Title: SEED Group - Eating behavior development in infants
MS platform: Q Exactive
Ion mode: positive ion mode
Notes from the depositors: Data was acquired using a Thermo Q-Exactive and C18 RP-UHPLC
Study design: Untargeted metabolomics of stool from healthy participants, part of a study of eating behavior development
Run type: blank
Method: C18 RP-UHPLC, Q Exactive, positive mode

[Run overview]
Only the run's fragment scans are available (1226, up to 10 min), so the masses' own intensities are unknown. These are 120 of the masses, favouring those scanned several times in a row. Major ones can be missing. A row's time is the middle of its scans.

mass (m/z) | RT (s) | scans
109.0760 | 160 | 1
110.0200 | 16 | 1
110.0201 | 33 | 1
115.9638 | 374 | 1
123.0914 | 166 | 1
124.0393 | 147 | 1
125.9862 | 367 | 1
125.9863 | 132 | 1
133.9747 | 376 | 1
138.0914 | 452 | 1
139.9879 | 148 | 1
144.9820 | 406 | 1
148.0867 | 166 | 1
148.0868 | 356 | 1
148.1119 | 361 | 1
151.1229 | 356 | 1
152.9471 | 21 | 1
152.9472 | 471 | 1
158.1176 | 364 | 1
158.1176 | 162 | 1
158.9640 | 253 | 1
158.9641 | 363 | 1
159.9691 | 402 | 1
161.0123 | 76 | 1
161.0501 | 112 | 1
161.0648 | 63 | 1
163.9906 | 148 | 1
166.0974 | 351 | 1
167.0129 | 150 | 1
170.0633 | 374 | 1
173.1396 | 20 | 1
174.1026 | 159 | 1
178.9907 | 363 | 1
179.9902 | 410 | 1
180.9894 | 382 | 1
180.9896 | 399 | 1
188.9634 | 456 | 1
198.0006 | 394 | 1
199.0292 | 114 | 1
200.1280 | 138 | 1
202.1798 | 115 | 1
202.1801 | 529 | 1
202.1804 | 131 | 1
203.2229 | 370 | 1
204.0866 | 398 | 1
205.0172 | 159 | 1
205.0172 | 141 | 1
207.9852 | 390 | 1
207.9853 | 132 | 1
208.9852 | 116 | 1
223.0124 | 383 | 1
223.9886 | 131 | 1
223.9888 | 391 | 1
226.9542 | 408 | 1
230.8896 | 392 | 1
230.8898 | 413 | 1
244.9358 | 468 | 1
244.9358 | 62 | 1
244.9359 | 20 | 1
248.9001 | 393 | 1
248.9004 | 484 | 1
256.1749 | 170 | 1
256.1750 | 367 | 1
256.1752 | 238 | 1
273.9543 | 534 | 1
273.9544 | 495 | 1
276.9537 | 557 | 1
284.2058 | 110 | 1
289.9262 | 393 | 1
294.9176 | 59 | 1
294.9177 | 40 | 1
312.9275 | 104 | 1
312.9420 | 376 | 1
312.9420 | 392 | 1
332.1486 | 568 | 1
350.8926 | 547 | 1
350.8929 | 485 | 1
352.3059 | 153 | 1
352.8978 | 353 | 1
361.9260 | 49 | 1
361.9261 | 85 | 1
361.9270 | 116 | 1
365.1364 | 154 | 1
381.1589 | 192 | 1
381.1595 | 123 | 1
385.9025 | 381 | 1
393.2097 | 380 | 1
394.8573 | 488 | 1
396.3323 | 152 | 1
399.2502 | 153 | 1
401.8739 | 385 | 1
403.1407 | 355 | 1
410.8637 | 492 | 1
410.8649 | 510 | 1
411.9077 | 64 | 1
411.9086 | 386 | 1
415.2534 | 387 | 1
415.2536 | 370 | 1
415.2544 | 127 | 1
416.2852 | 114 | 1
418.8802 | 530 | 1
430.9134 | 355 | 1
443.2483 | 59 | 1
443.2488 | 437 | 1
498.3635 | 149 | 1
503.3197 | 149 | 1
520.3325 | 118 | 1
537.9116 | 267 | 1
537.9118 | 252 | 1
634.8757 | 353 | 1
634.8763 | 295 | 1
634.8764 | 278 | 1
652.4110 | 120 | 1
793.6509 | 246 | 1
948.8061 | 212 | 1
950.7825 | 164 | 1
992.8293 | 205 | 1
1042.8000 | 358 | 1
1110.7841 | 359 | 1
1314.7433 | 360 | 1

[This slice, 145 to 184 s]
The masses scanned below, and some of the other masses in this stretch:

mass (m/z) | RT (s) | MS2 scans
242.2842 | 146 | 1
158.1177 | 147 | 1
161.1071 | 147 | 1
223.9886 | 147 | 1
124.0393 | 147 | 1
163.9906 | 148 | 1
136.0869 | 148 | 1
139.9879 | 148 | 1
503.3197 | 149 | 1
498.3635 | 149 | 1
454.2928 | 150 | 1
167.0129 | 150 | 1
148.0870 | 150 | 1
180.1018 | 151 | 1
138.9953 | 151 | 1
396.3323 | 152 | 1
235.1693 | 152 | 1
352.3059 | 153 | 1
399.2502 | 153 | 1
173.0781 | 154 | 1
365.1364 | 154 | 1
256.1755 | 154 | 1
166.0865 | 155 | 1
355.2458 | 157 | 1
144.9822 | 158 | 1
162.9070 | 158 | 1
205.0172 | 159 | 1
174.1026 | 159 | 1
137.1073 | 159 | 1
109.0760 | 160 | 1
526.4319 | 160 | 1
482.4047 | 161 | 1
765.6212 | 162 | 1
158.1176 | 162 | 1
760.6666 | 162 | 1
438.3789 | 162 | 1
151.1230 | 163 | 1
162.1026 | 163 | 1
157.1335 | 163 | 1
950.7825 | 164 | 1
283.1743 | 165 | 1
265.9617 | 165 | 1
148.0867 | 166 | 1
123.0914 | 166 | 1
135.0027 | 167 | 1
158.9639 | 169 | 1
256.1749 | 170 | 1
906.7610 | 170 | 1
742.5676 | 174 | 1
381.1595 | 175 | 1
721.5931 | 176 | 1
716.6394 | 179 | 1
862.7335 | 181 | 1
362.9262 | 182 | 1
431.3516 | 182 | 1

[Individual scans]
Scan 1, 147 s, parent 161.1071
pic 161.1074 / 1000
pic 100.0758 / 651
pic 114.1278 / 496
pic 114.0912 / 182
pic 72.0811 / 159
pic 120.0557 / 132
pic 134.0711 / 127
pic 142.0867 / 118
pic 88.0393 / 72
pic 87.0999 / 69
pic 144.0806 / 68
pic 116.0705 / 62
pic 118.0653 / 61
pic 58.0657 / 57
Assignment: Tentative composition C10H13N2+.

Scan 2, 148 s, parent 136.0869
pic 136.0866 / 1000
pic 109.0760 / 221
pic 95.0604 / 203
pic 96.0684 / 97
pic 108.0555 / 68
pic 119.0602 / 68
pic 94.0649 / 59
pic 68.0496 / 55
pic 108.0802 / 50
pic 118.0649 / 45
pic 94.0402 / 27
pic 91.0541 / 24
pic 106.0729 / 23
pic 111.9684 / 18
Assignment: The ion is C7H10N3+.
Assigned peaks: 136.0866: C7H10N3+ precursor | 119.0602: C7H7N2+ loss of NH3 | 109.0760: C6H9N2+ loss of HCN | 108.0555: C5H6N3+ loss of C2H4 | 95.0604: C5H7N2+ loss of C2H3N | 94.0649: C6H8N+ loss of CH2N2 | 94.0402: C4H4N3+ loss of C3H6 | 68.0496: C4H6N+ loss of C3H4N2

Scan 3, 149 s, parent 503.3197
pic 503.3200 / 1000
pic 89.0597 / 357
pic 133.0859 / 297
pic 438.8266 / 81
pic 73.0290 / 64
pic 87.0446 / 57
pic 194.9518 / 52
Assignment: Small ions: 133.0859 C6H13O3+, 89.0597 C4H9O2+, 87.0446 C4H7O2+, 73.0290 C3H5O2+. Commonly read as 133.0859 (polyethylene glycol unit), 89.0597 (polyethylene glycol unit), though other structures fit. Formula candidates: C26H47O9+, score 0.29. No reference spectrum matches.

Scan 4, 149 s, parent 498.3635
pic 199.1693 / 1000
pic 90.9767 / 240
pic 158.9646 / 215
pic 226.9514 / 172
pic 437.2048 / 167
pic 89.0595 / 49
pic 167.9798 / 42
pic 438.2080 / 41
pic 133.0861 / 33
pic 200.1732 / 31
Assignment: Tentatively CCCCCCCCCC(=O)OCCOCCOCCOCCOCCOCCOCCO (C24H48O9, [M+NH4]+). Class: Fatty Acyls.
Structure candidates for C24H48O9 [M+NH4]+, most likely first: CCCCCCCCCC(=O)OCCOCCOCCOCCOCCOCCOCCO 50% | other 50%
Assigned peaks: 199.1693: C12H23O2+ | 89.0595: C4H9O2+

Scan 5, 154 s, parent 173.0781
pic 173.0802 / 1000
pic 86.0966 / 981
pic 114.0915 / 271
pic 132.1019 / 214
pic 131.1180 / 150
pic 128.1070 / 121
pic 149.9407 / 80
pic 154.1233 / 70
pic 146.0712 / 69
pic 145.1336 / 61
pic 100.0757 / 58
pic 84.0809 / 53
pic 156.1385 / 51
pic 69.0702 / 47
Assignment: Small ions: 100.0757 C5H10NO+. Formula: undetermined. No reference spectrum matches.

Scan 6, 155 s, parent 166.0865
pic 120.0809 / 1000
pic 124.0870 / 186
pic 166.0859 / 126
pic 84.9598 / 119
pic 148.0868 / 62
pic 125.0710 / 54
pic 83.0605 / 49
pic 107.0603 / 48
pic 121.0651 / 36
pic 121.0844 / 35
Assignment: Tentatively Phenylalanine, NC(Cc1ccccc1)C(=O)O or a related isomer (C9H11NO2, [M+H]+). Class: Carboxylic acids and derivatives.
Structure candidates for C9H11NO2 [M+H]+, most likely first: Phenylalanine, NC(Cc1ccccc1)C(=O)O 44% | other 56%
Assigned peaks: 166.0859: C9H12NO2+ precursor | 120.0809: C8H10N+ loss of CH2O2

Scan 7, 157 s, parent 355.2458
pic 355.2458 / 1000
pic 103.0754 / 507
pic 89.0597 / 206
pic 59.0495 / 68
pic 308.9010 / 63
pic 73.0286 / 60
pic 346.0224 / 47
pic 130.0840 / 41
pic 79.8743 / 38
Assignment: Small ions: 103.0754 C5H11O2+, 89.0597 C4H9O2+, 73.0286 C3H5O2+, 59.0495 C3H7O+. Commonly read as 89.0597 (polyethylene glycol unit), though other structures fit. Formula candidates: C20H35O5+, score 0.24. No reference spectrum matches.

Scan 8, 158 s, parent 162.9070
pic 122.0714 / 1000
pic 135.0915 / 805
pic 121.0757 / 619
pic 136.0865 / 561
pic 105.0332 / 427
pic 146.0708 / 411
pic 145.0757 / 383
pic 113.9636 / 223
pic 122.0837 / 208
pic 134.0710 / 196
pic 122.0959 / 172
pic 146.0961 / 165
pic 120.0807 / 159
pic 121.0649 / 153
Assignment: Likely inorganic or metal-containing ion. A better scan would help confirm this.

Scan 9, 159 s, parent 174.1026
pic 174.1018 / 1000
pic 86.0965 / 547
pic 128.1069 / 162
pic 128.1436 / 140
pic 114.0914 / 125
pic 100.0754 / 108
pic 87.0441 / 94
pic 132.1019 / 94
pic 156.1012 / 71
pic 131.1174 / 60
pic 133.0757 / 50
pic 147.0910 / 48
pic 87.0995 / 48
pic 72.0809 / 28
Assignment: Tentative composition C10H12N3+. The call may need more than this one scan.

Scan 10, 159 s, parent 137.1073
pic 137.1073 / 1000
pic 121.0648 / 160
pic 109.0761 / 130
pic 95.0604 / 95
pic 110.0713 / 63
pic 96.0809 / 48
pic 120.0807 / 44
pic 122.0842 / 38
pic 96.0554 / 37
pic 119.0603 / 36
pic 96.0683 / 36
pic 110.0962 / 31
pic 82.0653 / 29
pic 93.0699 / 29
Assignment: Ion C8H13N2+, likely [M+H]+ of C8H12N2; structure open.
Assigned peaks: 137.1073: C8H13N2+ precursor | 122.0842: C7H10N2+• | 120.0807: C8H10N+ loss of NH3 | 110.0962: C7H12N+ loss of HCN | 109.0761: C6H9N2+ loss of C2H4 | 96.0809: C6H10N+ loss of C2H3N | 95.0604: C5H7N2+ loss of C3H6 | 93.0699: C7H9+ loss of CH4N2 | 82.0653: C5H8N+ loss of C3H5N

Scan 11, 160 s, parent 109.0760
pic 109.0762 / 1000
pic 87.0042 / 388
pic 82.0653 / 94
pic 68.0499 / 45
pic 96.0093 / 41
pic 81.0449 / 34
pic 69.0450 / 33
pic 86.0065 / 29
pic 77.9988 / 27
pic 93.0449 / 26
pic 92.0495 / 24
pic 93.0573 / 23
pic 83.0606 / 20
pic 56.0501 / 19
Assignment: Ion C6H9N2+, likely [M+H]+ of C6H8N2; structure open.

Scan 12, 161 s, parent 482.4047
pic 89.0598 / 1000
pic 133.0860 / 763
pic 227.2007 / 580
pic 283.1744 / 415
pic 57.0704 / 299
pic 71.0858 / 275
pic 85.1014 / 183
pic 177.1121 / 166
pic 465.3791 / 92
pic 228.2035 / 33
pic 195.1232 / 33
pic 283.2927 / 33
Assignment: Ion C25H56NO7+, likely [M+NH4]+ of C25H52O7; structure open. Class: Organooxygen compounds.
Assigned peaks: 465.3791: C25H53O7+ loss of NH3 | 283.1744: C12H27O7+ | 227.2007: C14H27O2+ | 85.1014: C6H13+ | 71.0858: C5H11+ | 57.0704: C4H9+

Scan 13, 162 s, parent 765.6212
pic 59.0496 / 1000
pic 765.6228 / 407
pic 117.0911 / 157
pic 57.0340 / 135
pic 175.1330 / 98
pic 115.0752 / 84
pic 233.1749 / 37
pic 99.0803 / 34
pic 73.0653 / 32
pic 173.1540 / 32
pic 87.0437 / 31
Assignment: [M+Na]+ of C44H86O8; probably CCCCCCCCCCCCCCCCCC(=O)OCCOCCOCCOCCOCCOC(=O)CCCCCCCCCCCCCCC or a near isomer. Class: Glycerolipids. This ion alone may not settle the call.
Assigned peaks: 765.6228: C44H86NaO8+ precursor | 175.1330: C9H19O3+ | 117.0911: C6H13O2+ | 115.0752: C6H11O2+ | 59.0496: C3H7O+ | 57.0340: C3H5O+

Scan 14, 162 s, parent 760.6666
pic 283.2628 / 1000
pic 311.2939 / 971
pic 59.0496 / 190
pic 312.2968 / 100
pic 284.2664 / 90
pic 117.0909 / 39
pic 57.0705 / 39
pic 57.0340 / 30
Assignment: Elutes with scan 13, and the two masses fit one molecule, C44H86O8, as [M+Na]+ there and [M+NH4]+ here. The ion is then C44H90NO8+.
Structure candidates for C44H86O8 [M+NH4]+, most likely first: CCCCCCCCCCCCCCCCCC(=O)OCCOCCOCCOCCOCCOC(=O)CCCCCCCCCCCCCCC 60% | other 40%
Assigned peaks: 311.2939: C20H39O2+ | 283.2628: C18H35O2+ | 59.0496: C3H7O+

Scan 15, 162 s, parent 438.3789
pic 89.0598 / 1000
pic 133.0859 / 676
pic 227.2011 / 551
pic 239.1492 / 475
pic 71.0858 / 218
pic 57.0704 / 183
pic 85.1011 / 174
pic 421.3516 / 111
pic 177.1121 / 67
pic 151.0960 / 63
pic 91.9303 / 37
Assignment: Ion C23H52NO6+, likely [M+NH4]+ of C23H48O6; structure open. Class: Organooxygen compounds.
Assigned peaks: 421.3516: C23H49O6+ loss of NH3 | 239.1492: C10H23O6+ | 227.2011: C14H27O2+ | 151.0960: C6H15O4+ | 85.1011: C6H13+ | 71.0858: C5H11+ | 57.0704: C4H9+

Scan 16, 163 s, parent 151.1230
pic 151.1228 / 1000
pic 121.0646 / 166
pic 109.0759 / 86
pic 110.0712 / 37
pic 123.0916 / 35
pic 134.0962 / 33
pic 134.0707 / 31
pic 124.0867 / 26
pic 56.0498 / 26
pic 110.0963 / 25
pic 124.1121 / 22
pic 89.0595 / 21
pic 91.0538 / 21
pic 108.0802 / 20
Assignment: Tentative composition C9H15N2+.
Assigned peaks: 151.1228: C9H15N2+ precursor | 134.0962: C9H12N+ loss of NH3 | 124.1121: C8H14N+ loss of HCN | 123.0916: C7H11N2+ loss of C2H4 | 110.0963: C7H12N+ loss of C2H3N | 109.0759: C6H9N2+ loss of C3H6 | 108.0802: C7H10N+ loss of C2H5N | 91.0538: C7H7+ loss of C2H8N2 | 56.0498: C3H6N+ loss of C6H9N

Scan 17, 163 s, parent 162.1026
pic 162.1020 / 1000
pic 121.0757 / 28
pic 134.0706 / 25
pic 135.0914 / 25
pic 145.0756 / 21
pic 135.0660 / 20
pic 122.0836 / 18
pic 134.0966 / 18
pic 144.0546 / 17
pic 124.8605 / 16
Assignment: Tentative composition C9H12N3+.
Assigned peaks: 162.1020: C9H12N3+ precursor | 145.0756: C9H9N2+ loss of NH3 | 135.0914: C8H11N2+ loss of HCN | 134.0706: C7H8N3+ loss of C2H4 | 122.0836: C7H10N2+• | 121.0757: C7H9N2+ loss of C2H3N

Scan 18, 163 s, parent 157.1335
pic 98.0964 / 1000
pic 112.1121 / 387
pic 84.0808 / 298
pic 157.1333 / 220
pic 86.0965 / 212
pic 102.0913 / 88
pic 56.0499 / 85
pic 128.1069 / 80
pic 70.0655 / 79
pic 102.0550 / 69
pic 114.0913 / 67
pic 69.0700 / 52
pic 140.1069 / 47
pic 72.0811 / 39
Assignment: Ion C8H17N2O+, likely [M+H]+ of C8H16N2O; structure open.
Assigned peaks: 157.1333: C8H17N2O+ precursor | 140.1069: C8H14NO+ loss of NH3 | 128.1069: C7H14NO+ loss of CH3N | 114.0913: C6H12NO+ loss of C2H5N | 112.1121: C7H14N+ loss of CH3NO | 102.0913: C5H12NO+ loss of C3H5N | 98.0964: C6H12N+ loss of C2H5NO | 86.0965: C5H12N+ loss of C3H5NO | 84.0808: C5H10N+ loss of C3H7NO | 70.0655: C4H8N+ loss of C4H9NO | 69.0700: C5H9+ loss of C3H8N2O | 56.0499: C3H6N+

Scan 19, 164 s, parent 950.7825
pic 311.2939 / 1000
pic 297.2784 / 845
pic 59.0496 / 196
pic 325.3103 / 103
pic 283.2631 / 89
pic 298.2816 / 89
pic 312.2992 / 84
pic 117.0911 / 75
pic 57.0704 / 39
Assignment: Small ions: 117.0911 C6H13O2+, 59.0496 C3H7O+. Formula: undetermined. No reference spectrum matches.

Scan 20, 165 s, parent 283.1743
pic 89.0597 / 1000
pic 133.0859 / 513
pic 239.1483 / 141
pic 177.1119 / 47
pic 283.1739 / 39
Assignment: Likely Hexaethylene glycol, OCCOCCOCCOCCOCCOCCO (C12H26O7, [M+H]+).
Structure candidates for C12H26O7 [M+H]+, most likely first: Hexaethylene glycol, OCCOCCOCCOCCOCCOCCO 82% | other 18%
Assigned peaks: 283.1739: C12H27O7+ precursor | 239.1483: C10H23O6+ loss of C2H4O | 177.1119: C8H17O4+ (*CCOCCOCCOCCO) | 133.0859: C6H13O3+ (*CCOCCOCCO) | 89.0597: C4H9O2+ (*CCOCCO)

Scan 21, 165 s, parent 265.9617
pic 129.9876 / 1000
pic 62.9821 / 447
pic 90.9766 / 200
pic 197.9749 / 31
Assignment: Likely inorganic or metal-containing ion.

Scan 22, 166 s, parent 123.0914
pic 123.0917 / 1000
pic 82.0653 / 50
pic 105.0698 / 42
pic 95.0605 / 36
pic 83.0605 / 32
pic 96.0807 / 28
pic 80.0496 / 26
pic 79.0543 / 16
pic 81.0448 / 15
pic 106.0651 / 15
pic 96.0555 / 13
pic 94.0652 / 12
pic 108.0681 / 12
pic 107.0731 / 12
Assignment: The ion is C7H11N2+.
Assigned peaks: 123.0917: C7H11N2+ precursor | 108.0681: C6H8N2+• | 106.0651: C7H8N+ loss of NH3 | 96.0807: C6H10N+ loss of HCN | 95.0605: C5H7N2+ loss of C2H4 | 94.0652: C6H8N+ loss of CH3N | 83.0605: C4H7N2+ loss of C3H4 | 82.0653: C5H8N+ loss of C2H3N | 81.0448: C4H5N2+ loss of C3H6 | 80.0496: C5H6N+ loss of C2H5N | 79.0543: C6H7+ loss of CH4N2

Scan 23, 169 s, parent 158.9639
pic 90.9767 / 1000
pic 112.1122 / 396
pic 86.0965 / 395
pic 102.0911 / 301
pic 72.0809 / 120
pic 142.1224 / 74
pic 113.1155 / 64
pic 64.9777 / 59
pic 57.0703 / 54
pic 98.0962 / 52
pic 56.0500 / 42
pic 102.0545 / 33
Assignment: Formula: undetermined. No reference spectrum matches.

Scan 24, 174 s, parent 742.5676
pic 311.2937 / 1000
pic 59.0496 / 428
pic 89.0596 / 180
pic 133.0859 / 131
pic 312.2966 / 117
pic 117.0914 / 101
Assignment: Ion C38H80NO12+, likely [M+NH4]+ of C38H76O12; structure open.
Structure candidates for C38H76O12 [M+NH4]+, most likely first: CCCCCCCCCCCCCCCCCC(=O)OCCOCCOCCOCCOCCOCCOCCOCCOCCOCCO 51% | other 49%
Assigned peaks: 311.2937: C20H39O2+ | 133.0859: C6H13O3+ | 117.0914: C6H13O2+ | 89.0596: C4H9O2+ | 59.0496: C3H7O+

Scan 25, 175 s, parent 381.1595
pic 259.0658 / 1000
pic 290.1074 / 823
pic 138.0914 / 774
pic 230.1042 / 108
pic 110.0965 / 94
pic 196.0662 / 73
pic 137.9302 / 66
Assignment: Small ions: 138.0914 C8H12NO+, 110.0965 C7H12N+. Formula: undetermined. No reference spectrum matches.

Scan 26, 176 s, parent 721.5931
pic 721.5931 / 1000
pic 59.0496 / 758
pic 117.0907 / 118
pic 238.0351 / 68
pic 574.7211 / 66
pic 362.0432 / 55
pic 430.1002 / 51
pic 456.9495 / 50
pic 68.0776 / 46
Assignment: [M+Na]+ of C42H82O7; probably CCCCCCCCCCCCCCCCCC(=O)OCCOCCOCCOCCOC(=O)CCCCCCCCCCCCCCC or a near isomer. This ion alone may not settle the call.
Assigned peaks: 721.5931: C42H82NaO7+ precursor | 117.0907: C6H13O2+ | 59.0496: C3H7O+

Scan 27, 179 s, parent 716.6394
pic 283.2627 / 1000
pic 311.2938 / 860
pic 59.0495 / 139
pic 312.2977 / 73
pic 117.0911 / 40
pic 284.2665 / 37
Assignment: Appears at about the same time as scan 26, and the two masses fit one molecule, C42H82O7, as [M+Na]+ there and [M+NH4]+ here. Tentatively CCCCCCCCCCCCCCCCCC(=O)OCCOCCOCCOCCOC(=O)CCCCCCCCCCCCCCC or a related isomer (C42H82O7, [M+NH4]+). Class: Glycerolipids.
Structure candidates for C42H82O7 [M+NH4]+, most likely first: CCCCCCCCCCCCCCCCCC(=O)OCCOCCOCCOCCOC(=O)CCCCCCCCCCCCCCC 46% | other 54%
Assigned peaks: 311.2938: C20H39O2+ | 283.2627: C18H35O2+ | 59.0495: C3H7O+

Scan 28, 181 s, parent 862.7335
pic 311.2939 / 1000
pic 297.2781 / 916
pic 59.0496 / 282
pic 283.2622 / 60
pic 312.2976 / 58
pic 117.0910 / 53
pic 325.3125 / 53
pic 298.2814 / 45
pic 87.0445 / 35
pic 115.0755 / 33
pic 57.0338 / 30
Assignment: Small ions: 117.0910 C6H13O2+, 59.0496 C3H7O+. Formula: undetermined. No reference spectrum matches.

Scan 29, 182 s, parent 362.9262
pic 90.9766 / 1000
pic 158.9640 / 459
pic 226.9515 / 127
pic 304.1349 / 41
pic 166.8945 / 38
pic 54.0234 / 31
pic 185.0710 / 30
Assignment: Likely salt cluster ion.

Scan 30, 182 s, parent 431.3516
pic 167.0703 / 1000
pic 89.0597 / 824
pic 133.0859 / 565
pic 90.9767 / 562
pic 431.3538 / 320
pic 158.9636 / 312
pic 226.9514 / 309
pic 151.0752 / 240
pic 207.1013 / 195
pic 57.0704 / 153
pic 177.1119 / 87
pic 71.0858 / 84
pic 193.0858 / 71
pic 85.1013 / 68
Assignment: Tentative composition C28H47O3+.
Structure candidates for C28H46O3 [M+H]+, most likely first: CC(=CCC1=C(O)C(C)=C(C)C(=O)C1=O)CCCC(C)CCCC(C)CCCC(C)C 14% | CC1=C(C)C2=C(CCC(C)(CCCC(C)CCCC(C)CCCC(C)C)O2)C(=O)C1=O 10% | COC1=C(CC=C(C)CCCC(C)CCCC(C)CCCC(C)C)C(=O)C(C)=CC1=O 6% | other 70%
Assigned peaks: 431.3538: C28H47O3+ precursor | 207.1013: C12H15O3+ | 193.0858: C11H13O3+ | 167.0703: C9H11O3+ | 151.0752: C9H11O2+ | 85.1013: C6H13+ | 71.0858: C5H11+ | 57.0704: C4H9+

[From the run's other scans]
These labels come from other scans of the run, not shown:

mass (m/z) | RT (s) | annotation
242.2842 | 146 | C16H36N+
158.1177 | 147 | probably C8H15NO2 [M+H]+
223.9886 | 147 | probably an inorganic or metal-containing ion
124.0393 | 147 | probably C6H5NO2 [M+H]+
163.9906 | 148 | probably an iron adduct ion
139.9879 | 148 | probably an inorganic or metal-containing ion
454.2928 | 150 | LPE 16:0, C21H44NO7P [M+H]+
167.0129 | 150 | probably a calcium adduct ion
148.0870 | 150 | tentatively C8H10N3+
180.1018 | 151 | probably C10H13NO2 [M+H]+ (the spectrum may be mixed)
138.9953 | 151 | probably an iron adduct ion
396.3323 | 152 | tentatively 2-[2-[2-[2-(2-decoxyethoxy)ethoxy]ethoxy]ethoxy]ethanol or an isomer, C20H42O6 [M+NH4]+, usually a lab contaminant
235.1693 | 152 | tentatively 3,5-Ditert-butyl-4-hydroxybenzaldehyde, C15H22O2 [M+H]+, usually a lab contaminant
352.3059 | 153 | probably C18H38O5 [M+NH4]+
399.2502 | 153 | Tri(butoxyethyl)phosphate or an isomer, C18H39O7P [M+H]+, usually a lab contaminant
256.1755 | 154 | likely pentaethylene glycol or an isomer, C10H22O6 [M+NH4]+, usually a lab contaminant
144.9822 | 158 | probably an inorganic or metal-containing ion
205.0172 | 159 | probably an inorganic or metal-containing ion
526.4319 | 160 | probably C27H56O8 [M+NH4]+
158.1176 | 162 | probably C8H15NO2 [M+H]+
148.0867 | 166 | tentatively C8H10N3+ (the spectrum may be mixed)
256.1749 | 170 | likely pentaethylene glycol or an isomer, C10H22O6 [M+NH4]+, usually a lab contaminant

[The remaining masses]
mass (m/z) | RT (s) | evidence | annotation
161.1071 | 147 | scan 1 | tentatively C10H13N2+
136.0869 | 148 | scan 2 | C7H10N3+
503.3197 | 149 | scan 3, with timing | probably [M+Na]+ of the molecule that gives 498.3635 (tentatively CCCCCCCCCC(=O)OCCOCCOCCOCCOCCOCCOCCO), usually a lab contaminant
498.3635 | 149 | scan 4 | tentatively CCCCCCCCCC(=O)OCCOCCOCCOCCOCCOCCOCCO, C24H48O9 [M+NH4]+, usually a lab contaminant
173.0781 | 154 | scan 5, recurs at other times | unlabelled (perhaps background, or a peak's tail)
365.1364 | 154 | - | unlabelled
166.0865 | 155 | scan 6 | tentatively Phenylalanine or an isomer, C9H11NO2 [M+H]+
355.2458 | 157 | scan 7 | unlabelled
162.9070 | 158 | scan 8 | probably an inorganic or metal-containing ion
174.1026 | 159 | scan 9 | tentatively C10H12N3+
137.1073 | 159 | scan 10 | probably C8H12N2 [M+H]+
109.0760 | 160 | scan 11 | probably C6H8N2 [M+H]+
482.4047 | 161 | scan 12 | probably C25H52O7 [M+NH4]+
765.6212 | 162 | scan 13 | likely CCCCCCCCCCCCCCCCCC(=O)OCCOCCOCCOCCOCCOC(=O)CCCCCCCCCCCCCCC or an isomer, C44H86O8 [M+Na]+, usually a lab contaminant
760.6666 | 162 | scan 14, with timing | probably [M+NH4]+ of the molecule that gives 765.6212 (C44H86O8), usually a lab contaminant
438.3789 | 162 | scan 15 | probably C23H48O6 [M+NH4]+
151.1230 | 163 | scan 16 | tentatively C9H15N2+
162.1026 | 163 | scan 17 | tentatively C9H12N3+
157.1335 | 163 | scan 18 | probably C8H16N2O [M+H]+
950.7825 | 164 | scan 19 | unlabelled
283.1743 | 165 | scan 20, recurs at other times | likely Hexaethylene glycol, C12H26O7 [M+H]+, usually a lab contaminant (perhaps background, or a peak's tail)
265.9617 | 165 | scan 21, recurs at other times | probably an inorganic or metal-containing ion (perhaps background, or a peak's tail)
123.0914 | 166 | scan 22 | C7H11N2+
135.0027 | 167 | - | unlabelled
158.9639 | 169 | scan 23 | unlabelled
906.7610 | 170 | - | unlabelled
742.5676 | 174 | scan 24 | probably C38H76O12 [M+NH4]+
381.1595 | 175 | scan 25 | unlabelled
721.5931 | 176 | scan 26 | likely CCCCCCCCCCCCCCCCCC(=O)OCCOCCOCCOCCOC(=O)CCCCCCCCCCCCCCC or an isomer, C42H82O7 [M+Na]+, usually a lab contaminant
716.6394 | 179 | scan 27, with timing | probably [M+NH4]+ of the molecule that gives 721.5931 (C42H82O7), usually a lab contaminant
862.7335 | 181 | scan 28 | unlabelled
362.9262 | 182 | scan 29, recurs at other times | probably a salt cluster ion (perhaps background, or a peak's tail)
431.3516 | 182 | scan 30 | tentatively C28H47O3+

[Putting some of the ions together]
- At 149 s, 2 masses probably come from one molecule, tentatively CCCCCCCCCC(=O)OCCOCCOCCOCCOCCOCCOCCO (C24H48O9), usually a lab contaminant: 498.3635 [M+NH4]+ and 503.3197 [M+Na]+.
- At 162 s, 2 masses probably come from one molecule, likely CCCCCCCCCCCCCCCCCC(=O)OCCOCCOCCOCCOCCOC(=O)CCCCCCCCCCCCCCC or an isomer (C44H86O8), usually a lab contaminant: 765.6212 [M+Na]+ and 760.6666 [M+NH4]+.
- At 176 s, 2 masses probably come from one molecule, likely CCCCCCCCCCCCCCCCCC(=O)OCCOCCOCCOCCOC(=O)CCCCCCCCCCCCCCC or an isomer (C42H82O7), usually a lab contaminant: 721.5931 [M+Na]+ and 716.6394 [M+NH4]+.